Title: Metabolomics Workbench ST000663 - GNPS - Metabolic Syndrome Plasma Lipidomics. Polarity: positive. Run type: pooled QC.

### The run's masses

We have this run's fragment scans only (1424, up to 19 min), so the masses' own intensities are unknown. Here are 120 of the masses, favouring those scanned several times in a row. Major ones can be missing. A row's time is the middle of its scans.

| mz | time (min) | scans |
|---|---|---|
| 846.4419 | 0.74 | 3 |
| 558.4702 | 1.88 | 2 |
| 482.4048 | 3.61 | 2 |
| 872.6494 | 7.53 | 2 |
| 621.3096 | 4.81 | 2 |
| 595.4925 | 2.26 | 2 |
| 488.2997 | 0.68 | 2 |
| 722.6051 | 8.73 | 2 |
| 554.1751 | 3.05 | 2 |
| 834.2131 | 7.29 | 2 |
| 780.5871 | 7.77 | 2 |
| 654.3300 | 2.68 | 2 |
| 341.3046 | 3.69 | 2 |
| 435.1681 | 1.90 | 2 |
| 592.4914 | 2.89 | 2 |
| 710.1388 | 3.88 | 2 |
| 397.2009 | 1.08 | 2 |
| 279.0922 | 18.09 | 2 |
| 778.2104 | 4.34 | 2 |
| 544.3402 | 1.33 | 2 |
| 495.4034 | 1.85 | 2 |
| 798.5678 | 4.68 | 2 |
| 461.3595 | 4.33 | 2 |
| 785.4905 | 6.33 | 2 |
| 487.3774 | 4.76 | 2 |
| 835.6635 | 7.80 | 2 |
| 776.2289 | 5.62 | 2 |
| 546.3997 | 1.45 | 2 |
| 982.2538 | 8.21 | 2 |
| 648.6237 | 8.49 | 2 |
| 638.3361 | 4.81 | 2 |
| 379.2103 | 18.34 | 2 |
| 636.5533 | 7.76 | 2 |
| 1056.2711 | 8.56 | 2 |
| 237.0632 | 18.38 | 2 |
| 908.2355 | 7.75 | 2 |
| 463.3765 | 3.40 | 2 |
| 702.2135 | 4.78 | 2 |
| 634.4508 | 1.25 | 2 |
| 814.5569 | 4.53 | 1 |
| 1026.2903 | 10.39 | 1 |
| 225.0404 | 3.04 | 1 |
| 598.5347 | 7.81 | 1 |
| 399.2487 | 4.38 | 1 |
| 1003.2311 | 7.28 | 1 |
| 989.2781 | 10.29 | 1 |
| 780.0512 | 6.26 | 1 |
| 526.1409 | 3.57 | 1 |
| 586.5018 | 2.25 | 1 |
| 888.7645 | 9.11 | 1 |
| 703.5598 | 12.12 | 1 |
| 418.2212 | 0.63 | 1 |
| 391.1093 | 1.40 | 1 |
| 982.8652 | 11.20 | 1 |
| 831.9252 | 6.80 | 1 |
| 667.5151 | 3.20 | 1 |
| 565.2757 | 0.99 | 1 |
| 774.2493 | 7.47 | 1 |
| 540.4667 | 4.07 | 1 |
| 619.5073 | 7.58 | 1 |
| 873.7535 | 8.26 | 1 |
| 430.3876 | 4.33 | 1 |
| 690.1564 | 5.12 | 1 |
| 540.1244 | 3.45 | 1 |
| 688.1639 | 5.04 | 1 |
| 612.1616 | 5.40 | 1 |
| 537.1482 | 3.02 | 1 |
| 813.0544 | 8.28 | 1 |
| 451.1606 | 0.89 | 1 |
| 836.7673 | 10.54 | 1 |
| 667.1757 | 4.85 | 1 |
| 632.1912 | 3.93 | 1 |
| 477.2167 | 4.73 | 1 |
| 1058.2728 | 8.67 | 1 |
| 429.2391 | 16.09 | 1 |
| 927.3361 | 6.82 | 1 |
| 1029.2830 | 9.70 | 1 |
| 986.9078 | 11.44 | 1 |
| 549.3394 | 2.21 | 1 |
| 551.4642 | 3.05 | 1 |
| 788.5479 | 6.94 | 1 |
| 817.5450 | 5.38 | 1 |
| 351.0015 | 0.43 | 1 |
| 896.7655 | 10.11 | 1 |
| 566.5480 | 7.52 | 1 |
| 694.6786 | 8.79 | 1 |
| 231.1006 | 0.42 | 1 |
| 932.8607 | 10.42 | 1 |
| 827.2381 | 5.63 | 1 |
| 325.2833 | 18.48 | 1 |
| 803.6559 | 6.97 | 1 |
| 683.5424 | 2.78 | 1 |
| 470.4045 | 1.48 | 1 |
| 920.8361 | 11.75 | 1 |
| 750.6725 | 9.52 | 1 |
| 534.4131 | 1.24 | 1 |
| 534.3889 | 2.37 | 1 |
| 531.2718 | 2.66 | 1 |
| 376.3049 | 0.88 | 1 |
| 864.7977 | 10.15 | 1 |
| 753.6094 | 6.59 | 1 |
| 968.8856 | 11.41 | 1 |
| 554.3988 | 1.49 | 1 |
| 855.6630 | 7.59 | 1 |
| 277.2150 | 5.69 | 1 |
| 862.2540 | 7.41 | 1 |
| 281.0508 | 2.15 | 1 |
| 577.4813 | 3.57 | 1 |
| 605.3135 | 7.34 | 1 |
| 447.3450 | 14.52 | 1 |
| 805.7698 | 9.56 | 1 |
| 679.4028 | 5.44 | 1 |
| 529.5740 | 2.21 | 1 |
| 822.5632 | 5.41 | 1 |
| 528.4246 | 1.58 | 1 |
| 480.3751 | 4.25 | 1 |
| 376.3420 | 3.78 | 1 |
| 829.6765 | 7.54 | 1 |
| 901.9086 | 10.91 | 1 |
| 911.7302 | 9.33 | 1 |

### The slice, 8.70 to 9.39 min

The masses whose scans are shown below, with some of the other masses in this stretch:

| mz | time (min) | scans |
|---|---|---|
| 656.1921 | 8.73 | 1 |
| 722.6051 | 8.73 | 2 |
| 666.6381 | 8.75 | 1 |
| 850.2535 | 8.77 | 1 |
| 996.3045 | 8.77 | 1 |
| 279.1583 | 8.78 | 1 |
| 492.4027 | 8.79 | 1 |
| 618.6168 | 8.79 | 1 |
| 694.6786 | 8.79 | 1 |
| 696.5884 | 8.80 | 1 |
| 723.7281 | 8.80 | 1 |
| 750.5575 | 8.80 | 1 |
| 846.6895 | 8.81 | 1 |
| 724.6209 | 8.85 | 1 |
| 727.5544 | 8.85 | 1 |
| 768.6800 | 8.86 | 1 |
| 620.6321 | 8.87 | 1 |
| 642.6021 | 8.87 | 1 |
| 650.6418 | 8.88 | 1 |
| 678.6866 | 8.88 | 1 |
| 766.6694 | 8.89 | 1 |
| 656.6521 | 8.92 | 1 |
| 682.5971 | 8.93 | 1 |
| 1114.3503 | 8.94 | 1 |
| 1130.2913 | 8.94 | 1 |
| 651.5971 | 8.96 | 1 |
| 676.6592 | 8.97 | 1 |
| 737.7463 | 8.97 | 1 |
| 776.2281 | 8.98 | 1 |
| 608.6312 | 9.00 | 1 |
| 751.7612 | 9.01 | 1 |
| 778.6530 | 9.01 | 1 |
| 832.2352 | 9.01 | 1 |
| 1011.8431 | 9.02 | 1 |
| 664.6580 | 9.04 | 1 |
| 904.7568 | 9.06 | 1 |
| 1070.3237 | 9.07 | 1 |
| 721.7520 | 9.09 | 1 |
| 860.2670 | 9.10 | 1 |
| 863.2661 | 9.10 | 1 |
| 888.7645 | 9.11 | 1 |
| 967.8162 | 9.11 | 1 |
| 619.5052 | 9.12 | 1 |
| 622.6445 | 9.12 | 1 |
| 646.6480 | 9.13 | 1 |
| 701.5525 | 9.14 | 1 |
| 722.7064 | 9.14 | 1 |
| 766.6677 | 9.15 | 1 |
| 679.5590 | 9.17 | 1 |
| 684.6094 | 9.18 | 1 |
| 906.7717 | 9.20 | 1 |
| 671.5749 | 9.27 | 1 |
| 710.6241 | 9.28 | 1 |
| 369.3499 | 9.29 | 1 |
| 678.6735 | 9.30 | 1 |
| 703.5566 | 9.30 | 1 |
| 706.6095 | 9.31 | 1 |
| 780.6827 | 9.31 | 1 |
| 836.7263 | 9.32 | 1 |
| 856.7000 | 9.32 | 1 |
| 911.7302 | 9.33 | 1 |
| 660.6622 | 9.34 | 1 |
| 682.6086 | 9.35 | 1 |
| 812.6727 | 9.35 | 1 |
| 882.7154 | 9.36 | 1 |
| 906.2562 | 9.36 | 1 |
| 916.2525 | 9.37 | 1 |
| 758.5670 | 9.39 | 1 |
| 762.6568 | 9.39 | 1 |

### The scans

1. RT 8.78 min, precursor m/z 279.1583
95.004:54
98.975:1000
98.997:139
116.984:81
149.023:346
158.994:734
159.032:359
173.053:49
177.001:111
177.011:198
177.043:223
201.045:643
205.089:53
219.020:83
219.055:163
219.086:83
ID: Probably not a sample metabolite as such: calcium adduct ion, CaC10H27N2O4+.

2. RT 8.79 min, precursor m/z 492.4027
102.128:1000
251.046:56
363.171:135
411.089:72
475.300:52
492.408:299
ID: Candidate ion formulas, none certain: C30H54NO4+ 0.17. Small ions: 102.128 C6H16N+.

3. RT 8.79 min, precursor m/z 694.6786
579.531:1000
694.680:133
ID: Likely inorganic or metal-containing ion.

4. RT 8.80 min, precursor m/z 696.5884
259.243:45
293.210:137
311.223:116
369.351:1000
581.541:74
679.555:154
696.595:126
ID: C45H78NO4+; most likely C45H74O4 as [M+NH4]+. No structure assigned.
Peak assignments: m/z 696.595 precursor; m/z 369.351 C27H45+; m/z 311.223 C18H31O4+; m/z 293.210 C18H29O3+; m/z 259.243 C19H31+

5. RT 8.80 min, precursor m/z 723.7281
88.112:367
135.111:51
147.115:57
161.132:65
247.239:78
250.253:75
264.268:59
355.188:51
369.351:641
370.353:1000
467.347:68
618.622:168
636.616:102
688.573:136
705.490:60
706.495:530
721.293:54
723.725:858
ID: Small ions: 161.132 C12H17+, 88.112 C5H14N+.

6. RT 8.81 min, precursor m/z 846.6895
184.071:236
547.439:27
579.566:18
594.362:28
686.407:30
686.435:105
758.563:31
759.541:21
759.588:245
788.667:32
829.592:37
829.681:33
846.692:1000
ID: C48H97NO8P+; most likely C48H96NO8P as [M+H]+. No structure assigned.

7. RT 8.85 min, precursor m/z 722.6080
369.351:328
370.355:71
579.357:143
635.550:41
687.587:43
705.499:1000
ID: Composition C47H80NO4+; not identified further. A better scan would help confirm this. Some main peaks are unassigned, so the spectrum may be mixed.

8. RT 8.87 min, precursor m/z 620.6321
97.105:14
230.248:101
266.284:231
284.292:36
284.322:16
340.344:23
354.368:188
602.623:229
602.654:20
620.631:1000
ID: C41H82NO2+; most likely C41H83NO3 as [M+H-H2O]+. No structure assigned.
Peak assignments: m/z 620.631 precursor; m/z 602.623 C41H80NO+ (loss of H2O); m/z 266.284 C18H36N+; m/z 230.248 C14H32NO+

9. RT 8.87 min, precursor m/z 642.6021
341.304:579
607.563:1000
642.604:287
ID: DG 18:0_18:0, C39H76O5, [M+NH4]+; diacylglycerol by its class-specific fragments.
Peak assignments: m/z 642.604 precursor; m/z 607.563 C39H75O4+ (loss of H2O + NH3); m/z 341.304 C21H41O3+

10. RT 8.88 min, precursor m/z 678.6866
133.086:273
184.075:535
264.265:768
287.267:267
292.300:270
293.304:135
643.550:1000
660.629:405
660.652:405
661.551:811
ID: Likely inorganic or metal-containing ion. A better scan would help confirm this.

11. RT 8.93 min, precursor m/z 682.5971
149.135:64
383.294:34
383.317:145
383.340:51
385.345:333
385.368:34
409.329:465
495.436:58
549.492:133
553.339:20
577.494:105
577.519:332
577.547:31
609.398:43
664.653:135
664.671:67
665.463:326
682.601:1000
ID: Composition C41H80NO6+; not identified further. A better scan would help confirm this.

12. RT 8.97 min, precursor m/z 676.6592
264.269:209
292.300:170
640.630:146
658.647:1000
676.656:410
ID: A weak lead: Cer 44:2;O2, C44H85NO3, [M+H]+.
Peak assignments: m/z 676.656 precursor; m/z 658.647 C44H84NO2+ (loss of H2O); m/z 292.300 C20H38N+; m/z 264.269 C18H34N+

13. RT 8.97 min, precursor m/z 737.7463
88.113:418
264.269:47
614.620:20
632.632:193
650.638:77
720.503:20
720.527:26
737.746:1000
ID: Candidate ion formulas, none certain: C47H97N2O3+ 0.13. Small ions: 88.113 C5H14N+.

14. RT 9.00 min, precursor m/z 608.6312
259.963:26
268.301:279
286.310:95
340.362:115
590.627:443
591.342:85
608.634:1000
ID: C40H82NO2+; most likely C40H81NO2 as [M+H]+. No structure assigned. Likely class: Fatty Acyls.
Peak assignments: m/z 608.634 precursor; m/z 590.627 C40H80NO+ (loss of H2O); m/z 286.310 C18H40NO+; m/z 268.301 C18H38N+

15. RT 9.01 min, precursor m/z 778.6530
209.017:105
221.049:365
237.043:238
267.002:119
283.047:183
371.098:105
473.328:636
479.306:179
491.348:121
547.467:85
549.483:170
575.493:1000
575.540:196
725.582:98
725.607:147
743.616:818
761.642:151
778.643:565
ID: Tentative composition C47H88NO7+. This spectrum alone may not be enough to confirm it.

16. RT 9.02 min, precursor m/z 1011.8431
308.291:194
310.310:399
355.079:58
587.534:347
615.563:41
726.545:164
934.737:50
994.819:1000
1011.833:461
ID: C59H116N2O8P+; most likely C59H112NO8P as [M+NH4]+. No structure assigned.
Ranked candidates for C59H112NO8P [M+NH4]+: CCCCCC=CCC=CCCCCCCCC(=O)OC(COCCCCCCCCCCCCCCCCCC)COP(=O)(O)OCCNC(=O)CCCCCCCC=CCCCCCCCC (0.27); something else (0.73)
Peak assignments: m/z 994.819 C59H113NO8P+ (loss of NH3); m/z 726.545 C41H77NO7P+; m/z 310.310 C20H40NO+

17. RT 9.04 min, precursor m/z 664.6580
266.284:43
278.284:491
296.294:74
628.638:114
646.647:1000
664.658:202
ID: C43H86NO3+; most likely C43H85NO3 as [M+H]+. No structure assigned.
Peak assignments: m/z 664.658 precursor; m/z 646.647 C43H84NO2+ (loss of H2O); m/z 628.638 C43H82NO+ (loss of 2 H2O); m/z 296.294 C19H38NO+; m/z 278.284 C19H36N+; m/z 266.284 C18H36N+

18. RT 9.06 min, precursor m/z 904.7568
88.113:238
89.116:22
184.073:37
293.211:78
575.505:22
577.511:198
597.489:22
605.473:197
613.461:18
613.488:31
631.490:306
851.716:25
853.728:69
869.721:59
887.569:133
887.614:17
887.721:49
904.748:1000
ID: Precursor loses H2O + NH3 to 869.721. Small ions: 88.113 C5H14N+.

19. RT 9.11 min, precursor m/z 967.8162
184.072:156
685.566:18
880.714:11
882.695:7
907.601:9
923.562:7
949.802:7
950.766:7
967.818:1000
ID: Tentative composition C57H112N2O7P+. A better scan would help confirm this.
Peak assignments: m/z 967.818 precursor; m/z 880.714 C52H99NO7P+ (loss of C5H13N); m/z 685.566 C39H78N2O5P+; m/z 184.072 C5H15NO4P+

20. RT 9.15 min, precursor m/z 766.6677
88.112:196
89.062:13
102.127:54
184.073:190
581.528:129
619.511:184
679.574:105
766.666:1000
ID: Small ions: 102.127 C6H16N+, 88.112 C5H14N+.

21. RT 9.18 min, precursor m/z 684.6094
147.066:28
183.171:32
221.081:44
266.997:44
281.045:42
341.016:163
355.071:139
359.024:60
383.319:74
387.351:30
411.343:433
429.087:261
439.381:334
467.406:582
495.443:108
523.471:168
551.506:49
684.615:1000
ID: triacylglycerol; TG 38:0; C41H78O6; [M+NH4]+.
Peak assignments: m/z 684.615 precursor; m/z 523.471 C33H63O4+; m/z 495.443 C31H59O4+; m/z 439.381 C27H51O4+; m/z 383.319 C23H43O4+; m/z 147.066 C6H11O4+

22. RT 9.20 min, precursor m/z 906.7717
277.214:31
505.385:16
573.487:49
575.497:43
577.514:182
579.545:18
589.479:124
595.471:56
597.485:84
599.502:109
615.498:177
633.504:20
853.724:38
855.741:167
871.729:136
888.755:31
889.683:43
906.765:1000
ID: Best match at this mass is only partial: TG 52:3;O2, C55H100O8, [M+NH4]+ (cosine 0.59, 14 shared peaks).

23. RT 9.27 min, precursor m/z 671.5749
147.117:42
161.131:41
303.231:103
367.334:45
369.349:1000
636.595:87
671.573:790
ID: Tentative composition C47H75O2+.

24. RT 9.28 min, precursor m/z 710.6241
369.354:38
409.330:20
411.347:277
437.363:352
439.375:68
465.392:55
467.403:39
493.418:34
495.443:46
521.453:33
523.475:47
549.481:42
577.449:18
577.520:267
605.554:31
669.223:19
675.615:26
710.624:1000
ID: Level 3: TG 40:1 | C43H80O6 | [M+NH4]+.
Peak assignments: m/z 710.624 precursor; m/z 577.520 C37H69O4+; m/z 523.475 C33H63O4+; m/z 521.453 C33H61O4+; m/z 495.443 C31H59O4+; m/z 465.392 C29H53O4+; m/z 437.363 C27H49O4+; m/z 411.347 C25H47O4+; m/z 409.330 C25H45O4+; m/z 369.354 C27H45+

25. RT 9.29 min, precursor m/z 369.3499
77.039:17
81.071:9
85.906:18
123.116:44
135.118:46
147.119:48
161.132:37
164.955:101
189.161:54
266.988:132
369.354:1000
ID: Composition C27H45+; not identified further. A better scan would help confirm this.

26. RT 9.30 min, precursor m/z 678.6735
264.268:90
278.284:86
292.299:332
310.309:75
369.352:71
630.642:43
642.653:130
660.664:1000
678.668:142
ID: A weak lead: Cer 44:1;O2, C44H87NO3, [M+H]+.
Peak assignments: m/z 660.664 C44H86NO2+ (loss of H2O); m/z 642.653 C44H84NO+ (loss of 2 H2O); m/z 369.352 C27H45+; m/z 310.309 C20H40NO+; m/z 292.299 C20H38N+; m/z 278.284 C19H36N+; m/z 264.268 C18H34N+

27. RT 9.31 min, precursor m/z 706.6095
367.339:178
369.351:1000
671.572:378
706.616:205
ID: Tentative composition C47H80NO3+. Another ion of the same compound would help confirm this.
Peak assignments: m/z 706.616 precursor; m/z 369.351 C27H45+; m/z 367.339 C27H43+

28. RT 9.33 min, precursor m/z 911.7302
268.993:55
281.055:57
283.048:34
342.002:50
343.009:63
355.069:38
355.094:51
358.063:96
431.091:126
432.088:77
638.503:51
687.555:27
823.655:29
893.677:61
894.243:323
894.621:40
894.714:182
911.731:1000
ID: Tentative composition C55H100NaO8+. Another ion of the same compound would help confirm this.

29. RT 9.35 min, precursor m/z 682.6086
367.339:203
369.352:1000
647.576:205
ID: [M+NH4]+ of CE 18:2;O, C45H76O3.
Peak assignments: m/z 647.576 C45H75O2+ (loss of H2O + NH3); m/z 369.352 C27H45+

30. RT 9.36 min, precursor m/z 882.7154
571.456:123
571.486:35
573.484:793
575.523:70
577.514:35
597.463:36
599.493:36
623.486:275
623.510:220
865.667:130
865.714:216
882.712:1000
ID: Tentative composition C55H96NO7+. A better scan would help confirm this.
Peak assignments: m/z 882.712 precursor; m/z 865.714 C55H95NO6+•; m/z 623.510 C37H69NO6+•; m/z 623.486 C37H67O7+; m/z 573.484 C37H65O4+; m/z 571.456 C33H63O7+

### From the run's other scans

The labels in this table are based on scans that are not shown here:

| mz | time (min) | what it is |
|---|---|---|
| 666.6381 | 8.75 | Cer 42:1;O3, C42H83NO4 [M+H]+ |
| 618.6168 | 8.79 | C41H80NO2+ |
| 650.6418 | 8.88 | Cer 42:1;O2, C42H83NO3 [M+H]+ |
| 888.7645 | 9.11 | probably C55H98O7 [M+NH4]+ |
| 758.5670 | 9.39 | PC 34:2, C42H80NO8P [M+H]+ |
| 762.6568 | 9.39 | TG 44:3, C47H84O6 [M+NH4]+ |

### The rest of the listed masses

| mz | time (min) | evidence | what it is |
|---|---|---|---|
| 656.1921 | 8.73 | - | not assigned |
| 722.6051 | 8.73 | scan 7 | probably C47H80NO4+ (the spectrum may be mixed) |
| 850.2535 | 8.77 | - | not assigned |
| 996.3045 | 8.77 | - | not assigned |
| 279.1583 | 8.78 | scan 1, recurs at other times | probably a calcium adduct ion (perhaps background, or a peak's tail) |
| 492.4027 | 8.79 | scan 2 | not assigned |
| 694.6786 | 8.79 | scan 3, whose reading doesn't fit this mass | not assigned |
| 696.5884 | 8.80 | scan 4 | probably C45H74O4 [M+NH4]+ |
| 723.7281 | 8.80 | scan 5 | not assigned |
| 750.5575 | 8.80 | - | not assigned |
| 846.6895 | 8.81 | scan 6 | probably C48H96NO8P [M+H]+ |
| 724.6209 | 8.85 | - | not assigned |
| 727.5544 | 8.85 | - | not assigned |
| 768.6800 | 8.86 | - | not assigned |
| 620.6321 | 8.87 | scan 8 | probably C41H83NO3 [M+H-H2O]+ |
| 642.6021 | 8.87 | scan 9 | DG 18:0_18:0, C39H76O5 [M+NH4]+ |
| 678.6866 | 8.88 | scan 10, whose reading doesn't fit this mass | not assigned |
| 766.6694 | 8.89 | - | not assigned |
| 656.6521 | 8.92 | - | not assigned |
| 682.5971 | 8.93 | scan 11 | probably C41H80NO6+ |
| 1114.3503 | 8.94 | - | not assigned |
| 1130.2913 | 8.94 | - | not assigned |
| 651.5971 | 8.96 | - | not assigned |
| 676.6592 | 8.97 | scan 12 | tentatively Cer 44:2;O2, C44H85NO3 [M+H]+ |
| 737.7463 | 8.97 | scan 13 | not assigned |
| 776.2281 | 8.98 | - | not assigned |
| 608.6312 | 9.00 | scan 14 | probably C40H81NO2 [M+H]+ |
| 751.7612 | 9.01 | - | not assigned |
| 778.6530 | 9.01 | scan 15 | tentatively C47H88NO7+ |
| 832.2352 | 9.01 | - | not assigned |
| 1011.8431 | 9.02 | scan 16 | probably C59H112NO8P [M+NH4]+ |
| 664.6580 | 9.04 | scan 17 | probably C43H85NO3 [M+H]+ |
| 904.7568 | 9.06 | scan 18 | not assigned |
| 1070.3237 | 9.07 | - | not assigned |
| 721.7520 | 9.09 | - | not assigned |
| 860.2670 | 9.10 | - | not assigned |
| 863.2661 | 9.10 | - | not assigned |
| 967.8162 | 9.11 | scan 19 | tentatively C57H112N2O7P+ |
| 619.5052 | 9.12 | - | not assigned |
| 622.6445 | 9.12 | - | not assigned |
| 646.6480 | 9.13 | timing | probably [M+H-H2O]+ of the molecule that gives 664.6580 (C43H85NO3) |
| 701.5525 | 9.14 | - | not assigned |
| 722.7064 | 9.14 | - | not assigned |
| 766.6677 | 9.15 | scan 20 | not assigned |
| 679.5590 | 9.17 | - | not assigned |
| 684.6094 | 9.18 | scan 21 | TG 38:0, C41H78O6 [M+NH4]+ |
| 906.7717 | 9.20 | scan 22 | not assigned |
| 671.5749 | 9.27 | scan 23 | tentatively C47H75O2+ |
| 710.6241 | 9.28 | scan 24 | TG 40:1, C43H80O6 [M+NH4]+ |
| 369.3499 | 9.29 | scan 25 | probably C27H45+ |
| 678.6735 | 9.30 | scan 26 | tentatively Cer 44:1;O2, C44H87NO3 [M+H]+ |
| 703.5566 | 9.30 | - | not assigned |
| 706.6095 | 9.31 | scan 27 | tentatively C47H80NO3+ |
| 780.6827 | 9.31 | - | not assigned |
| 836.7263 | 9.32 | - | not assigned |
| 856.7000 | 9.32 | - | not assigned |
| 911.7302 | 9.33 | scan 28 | tentatively C55H100NaO8+ |
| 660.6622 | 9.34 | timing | probably [M+H-H2O]+ of the molecule that gives 678.6735 (tentatively Cer 44:1;O2) |
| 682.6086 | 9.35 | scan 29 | CE 18:2;O, C45H76O3 [M+NH4]+ |
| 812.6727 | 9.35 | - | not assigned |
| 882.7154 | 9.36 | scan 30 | tentatively C55H96NO7+ |
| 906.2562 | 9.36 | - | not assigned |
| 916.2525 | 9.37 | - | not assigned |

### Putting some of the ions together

- At 9.04 min, 2 masses probably come from one molecule, C43H85NO3: 664.6580 [M+H]+ and 646.6480 [M+H-H2O]+.
- At 9.30 min, 2 masses probably come from one molecule, tentatively Cer 44:1;O2 (C44H87NO3): 678.6735 [M+H]+ and 660.6622 [M+H-H2O]+.